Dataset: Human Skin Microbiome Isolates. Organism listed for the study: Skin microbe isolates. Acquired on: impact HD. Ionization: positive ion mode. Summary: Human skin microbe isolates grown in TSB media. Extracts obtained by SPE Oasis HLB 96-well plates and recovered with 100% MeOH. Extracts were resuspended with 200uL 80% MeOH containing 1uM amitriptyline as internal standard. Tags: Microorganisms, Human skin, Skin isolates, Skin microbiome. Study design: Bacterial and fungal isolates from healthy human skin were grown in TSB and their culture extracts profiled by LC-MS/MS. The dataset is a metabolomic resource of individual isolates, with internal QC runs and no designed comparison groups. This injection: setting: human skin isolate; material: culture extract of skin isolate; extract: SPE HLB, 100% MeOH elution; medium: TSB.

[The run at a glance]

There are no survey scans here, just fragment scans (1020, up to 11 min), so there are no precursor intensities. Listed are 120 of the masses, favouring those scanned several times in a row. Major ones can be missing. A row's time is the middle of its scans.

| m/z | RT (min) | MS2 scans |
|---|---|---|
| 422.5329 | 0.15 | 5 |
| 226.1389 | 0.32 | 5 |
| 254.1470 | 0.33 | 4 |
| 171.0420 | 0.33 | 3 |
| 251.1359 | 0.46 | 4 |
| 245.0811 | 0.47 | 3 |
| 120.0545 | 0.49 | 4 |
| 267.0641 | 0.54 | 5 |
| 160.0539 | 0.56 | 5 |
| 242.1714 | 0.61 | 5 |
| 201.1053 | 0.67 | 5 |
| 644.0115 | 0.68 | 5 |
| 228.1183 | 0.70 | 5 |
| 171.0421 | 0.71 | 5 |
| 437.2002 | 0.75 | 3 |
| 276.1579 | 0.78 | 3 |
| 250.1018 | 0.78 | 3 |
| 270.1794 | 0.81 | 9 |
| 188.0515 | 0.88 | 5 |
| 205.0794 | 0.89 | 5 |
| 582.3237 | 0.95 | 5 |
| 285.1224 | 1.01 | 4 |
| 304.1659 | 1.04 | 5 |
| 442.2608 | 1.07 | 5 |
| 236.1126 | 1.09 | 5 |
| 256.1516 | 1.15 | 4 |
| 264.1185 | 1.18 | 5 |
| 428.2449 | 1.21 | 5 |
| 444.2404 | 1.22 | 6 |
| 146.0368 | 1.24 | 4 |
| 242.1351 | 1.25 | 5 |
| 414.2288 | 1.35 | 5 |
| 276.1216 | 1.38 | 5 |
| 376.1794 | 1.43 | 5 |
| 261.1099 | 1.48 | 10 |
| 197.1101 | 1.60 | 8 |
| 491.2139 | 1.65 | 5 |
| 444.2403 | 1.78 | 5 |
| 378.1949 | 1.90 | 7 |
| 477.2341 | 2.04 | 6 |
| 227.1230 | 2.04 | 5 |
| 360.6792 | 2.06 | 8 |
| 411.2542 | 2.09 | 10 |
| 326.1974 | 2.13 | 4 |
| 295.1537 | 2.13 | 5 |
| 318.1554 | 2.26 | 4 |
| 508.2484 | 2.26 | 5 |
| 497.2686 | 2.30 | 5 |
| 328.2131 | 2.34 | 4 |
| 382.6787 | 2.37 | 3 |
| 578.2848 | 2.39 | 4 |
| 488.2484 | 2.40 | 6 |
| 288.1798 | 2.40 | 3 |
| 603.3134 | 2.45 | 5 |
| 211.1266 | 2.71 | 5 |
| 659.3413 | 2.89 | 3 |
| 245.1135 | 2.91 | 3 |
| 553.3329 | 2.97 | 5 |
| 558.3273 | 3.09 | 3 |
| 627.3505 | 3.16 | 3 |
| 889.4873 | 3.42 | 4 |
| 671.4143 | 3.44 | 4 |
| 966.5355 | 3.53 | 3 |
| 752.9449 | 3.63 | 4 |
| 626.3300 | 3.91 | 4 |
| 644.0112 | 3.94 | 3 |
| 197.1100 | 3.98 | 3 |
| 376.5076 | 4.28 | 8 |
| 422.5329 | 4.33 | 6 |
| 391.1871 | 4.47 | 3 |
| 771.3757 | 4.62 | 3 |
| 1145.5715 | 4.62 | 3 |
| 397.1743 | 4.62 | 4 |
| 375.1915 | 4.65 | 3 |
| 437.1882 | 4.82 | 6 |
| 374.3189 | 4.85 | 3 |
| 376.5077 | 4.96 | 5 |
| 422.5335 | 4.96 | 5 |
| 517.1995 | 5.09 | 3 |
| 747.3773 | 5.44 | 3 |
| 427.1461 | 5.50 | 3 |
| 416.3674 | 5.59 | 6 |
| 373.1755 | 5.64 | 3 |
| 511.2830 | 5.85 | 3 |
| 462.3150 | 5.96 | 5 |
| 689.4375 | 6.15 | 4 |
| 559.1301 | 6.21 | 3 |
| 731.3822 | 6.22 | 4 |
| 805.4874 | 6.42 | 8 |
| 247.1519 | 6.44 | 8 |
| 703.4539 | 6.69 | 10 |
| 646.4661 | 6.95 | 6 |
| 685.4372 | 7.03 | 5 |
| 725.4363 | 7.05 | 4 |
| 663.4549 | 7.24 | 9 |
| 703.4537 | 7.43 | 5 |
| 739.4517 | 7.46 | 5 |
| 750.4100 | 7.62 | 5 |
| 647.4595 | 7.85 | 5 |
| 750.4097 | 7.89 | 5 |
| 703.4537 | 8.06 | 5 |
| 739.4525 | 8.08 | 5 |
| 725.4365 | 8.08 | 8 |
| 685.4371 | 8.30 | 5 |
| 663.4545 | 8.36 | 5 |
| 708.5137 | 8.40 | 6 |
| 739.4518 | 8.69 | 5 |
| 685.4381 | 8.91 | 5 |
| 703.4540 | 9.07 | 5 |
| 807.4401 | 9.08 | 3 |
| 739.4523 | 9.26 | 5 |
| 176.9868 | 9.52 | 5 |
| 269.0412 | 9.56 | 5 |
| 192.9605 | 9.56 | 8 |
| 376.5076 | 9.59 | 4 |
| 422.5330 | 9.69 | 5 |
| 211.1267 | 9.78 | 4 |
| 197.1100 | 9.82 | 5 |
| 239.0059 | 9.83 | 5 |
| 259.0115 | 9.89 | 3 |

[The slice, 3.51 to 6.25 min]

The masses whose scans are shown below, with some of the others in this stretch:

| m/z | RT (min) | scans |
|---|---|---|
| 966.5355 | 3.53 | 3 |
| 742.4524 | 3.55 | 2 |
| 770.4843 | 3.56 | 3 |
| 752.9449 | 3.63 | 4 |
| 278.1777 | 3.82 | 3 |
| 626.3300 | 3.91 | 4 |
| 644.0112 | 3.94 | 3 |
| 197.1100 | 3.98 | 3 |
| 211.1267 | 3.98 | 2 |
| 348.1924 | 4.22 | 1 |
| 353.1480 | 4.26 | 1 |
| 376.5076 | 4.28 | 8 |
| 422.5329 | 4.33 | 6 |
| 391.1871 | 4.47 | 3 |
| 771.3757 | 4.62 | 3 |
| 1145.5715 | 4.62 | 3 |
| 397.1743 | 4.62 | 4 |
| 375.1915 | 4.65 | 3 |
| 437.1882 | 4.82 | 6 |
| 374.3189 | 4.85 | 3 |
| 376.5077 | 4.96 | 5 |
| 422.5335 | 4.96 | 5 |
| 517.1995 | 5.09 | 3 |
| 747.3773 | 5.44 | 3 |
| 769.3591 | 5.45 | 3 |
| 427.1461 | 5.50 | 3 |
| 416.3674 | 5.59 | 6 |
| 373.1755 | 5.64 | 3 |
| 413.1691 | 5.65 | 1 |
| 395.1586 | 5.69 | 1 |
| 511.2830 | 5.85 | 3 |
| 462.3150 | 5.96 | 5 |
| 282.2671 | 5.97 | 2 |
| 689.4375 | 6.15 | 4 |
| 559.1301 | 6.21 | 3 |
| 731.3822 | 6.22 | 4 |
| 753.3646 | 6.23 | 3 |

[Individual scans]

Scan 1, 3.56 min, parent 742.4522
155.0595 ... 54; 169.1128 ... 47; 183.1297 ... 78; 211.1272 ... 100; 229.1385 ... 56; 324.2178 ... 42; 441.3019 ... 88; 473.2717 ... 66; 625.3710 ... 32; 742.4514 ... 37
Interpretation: Tentative composition C38H60N7O8+. The call may need more than this one scan. (p = 0.50).
Candidates for C38H59N7O8 [M+H]+, with the chance of each:
  CCC(C)C(NC(=O)C(NC(=O)C1CCCN1C(=O)C(Cc1ccccc1)NC(=O)C1CCCN1C(=O)CN)C(C)CC)C(=O)NC(C(=O)O)C(C)C 0.11
  CCC(C)C(NC(=O)C1CCCN1C(=O)C(Cc1ccccc1)NC(=O)C1CCCN1C(=O)CN)C(=O)NC(CC(C)C)C(=O)NC(C(=O)O)C(C)C 0.06
  not listed 0.83
Assigned peaks:
  155.0595: C10H7N2+
  473.2717: C20H37N6O7+
  625.3710: C33H49N6O6+
  742.4514: precursor

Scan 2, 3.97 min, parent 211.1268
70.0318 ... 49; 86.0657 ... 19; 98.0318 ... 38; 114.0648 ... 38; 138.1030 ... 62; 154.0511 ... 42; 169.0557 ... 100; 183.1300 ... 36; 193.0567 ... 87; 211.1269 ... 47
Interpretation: No confident formula. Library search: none.

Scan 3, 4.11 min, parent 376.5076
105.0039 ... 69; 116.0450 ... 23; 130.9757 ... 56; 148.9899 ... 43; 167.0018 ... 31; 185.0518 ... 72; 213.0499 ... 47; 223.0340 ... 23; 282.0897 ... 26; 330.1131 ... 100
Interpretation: Likely inorganic or metal-containing ion. This scan alone may not settle the call. (p = 0.78)

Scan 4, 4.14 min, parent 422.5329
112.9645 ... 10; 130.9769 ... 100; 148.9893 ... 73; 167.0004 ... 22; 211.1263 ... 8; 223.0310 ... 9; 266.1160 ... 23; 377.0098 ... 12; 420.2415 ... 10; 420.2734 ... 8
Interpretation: Likely inorganic or metal-containing ion. (p = 0.80)

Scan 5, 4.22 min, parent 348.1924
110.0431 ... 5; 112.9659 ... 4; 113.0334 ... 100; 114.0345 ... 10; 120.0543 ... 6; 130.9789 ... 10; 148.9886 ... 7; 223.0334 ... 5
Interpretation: Tentative composition C18H26N3O4+. Another ion of the same compound would help confirm this.

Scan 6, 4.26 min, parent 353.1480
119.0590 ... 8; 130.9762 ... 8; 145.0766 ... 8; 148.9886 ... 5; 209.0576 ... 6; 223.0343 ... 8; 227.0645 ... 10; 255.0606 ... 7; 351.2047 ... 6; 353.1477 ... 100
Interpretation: Tentative composition C18H22N2NaO4+. This scan alone may not settle the call.

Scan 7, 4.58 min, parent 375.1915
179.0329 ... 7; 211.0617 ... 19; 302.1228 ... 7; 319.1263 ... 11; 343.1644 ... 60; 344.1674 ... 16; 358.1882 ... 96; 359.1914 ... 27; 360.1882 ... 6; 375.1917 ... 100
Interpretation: Tentative composition C20H27N2O5+. Another ion of the same compound would help confirm this. (p = 0.54).
Assigned peaks:
  343.1644: C19H23N2O4+ (CH4O lost)
  358.1882: C20H26N2O4+•
  375.1917: precursor

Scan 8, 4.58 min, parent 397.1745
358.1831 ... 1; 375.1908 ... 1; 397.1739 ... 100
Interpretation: Tentative composition C20H26N2NaO5+. This scan alone may not settle the call.

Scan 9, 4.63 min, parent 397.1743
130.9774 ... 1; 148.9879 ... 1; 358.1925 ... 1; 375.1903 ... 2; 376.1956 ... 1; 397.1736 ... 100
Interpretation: Tentative composition C20H26N2NaO5+. This scan alone may not settle the call.

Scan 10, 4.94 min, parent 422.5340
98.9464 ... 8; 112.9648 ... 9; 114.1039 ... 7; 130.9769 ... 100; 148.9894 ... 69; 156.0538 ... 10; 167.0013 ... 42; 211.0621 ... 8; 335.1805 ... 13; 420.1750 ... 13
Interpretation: Likely inorganic or metal-containing ion. (p = 0.80)

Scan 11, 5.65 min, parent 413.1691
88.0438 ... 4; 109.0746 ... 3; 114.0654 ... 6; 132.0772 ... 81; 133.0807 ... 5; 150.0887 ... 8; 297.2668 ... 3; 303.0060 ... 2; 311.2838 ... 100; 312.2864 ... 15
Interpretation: Tentative composition C20H26N2NaO6+. Another ion of the same compound would help confirm this. Some main peaks are unassigned, so the spectrum may be mixed.

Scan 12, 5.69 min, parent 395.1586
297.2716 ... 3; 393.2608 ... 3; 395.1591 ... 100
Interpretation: Tentative composition C20H24N2NaO5+. This scan alone may not settle the call.

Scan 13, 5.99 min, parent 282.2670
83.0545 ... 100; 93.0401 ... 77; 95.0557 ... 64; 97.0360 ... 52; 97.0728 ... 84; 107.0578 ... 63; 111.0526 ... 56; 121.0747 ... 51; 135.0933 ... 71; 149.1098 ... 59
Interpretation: No confident formula. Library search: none.

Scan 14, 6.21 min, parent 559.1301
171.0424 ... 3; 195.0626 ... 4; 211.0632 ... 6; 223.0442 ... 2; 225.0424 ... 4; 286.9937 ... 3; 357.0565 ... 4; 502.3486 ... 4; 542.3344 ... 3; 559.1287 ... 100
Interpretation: Tentative composition C26H25ClN6NaO3S+. This scan alone may not settle the call. (p = 0.69).
Candidates for C26H25ClN6O3S [M+Na]+, with the chance of each:
  N#CCCN(C1CCCC1)S(=O)(=O)c1ccc(Nc2ncc3c(n2)-c2ccc(Cl)cc2NC(=O)C3)cc1 0.08
  [C-]#[N+]CCN(C1CCCC1)S(=O)(=O)c1ccc(Nc2ncc3c(n2)-c2ccc(Cl)cc2NC(=O)C3)cc1 0.03
  not listed 0.89
Assigned peaks:
  195.0626: C6H7N6O2+
  559.1287: precursor

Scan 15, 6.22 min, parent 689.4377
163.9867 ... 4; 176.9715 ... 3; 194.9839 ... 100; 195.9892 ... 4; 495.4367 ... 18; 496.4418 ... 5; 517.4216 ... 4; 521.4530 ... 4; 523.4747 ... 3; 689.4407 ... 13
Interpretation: Tentative composition C34H67NaO10P+.
Assigned peaks:
  495.4367: C29H60NaO4+
  517.4216: C31H58NaO4+
  689.4407: precursor

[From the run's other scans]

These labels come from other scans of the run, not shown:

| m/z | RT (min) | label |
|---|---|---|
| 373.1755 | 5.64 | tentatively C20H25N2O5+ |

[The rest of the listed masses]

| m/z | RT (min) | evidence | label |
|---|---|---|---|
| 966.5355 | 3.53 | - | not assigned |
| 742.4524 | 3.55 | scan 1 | tentatively C38H60N7O8+ |
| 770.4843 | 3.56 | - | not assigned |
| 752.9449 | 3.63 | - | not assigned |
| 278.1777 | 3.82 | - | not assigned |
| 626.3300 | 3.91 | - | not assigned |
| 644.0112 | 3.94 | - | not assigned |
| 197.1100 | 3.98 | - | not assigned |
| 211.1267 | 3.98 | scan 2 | not assigned |
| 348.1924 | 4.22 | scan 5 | tentatively C18H26N3O4+ |
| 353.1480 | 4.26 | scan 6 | tentatively C18H22N2NaO4+ |
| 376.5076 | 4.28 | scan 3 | probably an inorganic or metal-containing ion |
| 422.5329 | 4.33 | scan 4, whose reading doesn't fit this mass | not assigned |
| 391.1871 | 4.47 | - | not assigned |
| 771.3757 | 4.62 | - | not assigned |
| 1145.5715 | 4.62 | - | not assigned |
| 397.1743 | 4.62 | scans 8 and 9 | tentatively C20H26N2NaO5+ |
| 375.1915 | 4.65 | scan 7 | tentatively C20H27N2O5+ |
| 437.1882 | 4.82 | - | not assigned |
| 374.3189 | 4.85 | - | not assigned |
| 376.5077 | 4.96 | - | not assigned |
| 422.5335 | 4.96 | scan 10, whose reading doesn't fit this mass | not assigned |
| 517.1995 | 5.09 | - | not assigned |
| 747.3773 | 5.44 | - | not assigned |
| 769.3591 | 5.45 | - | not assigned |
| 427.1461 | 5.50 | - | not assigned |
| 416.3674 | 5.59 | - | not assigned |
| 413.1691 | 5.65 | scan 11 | tentatively C20H26N2NaO6+ (the spectrum may be mixed) |
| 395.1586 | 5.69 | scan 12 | tentatively C20H24N2NaO5+ |
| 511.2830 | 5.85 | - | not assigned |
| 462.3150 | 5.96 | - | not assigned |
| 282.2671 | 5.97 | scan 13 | not assigned |
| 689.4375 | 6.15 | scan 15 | tentatively C34H67NaO10P+ |
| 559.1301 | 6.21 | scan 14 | tentatively C26H25ClN6NaO3S+ |
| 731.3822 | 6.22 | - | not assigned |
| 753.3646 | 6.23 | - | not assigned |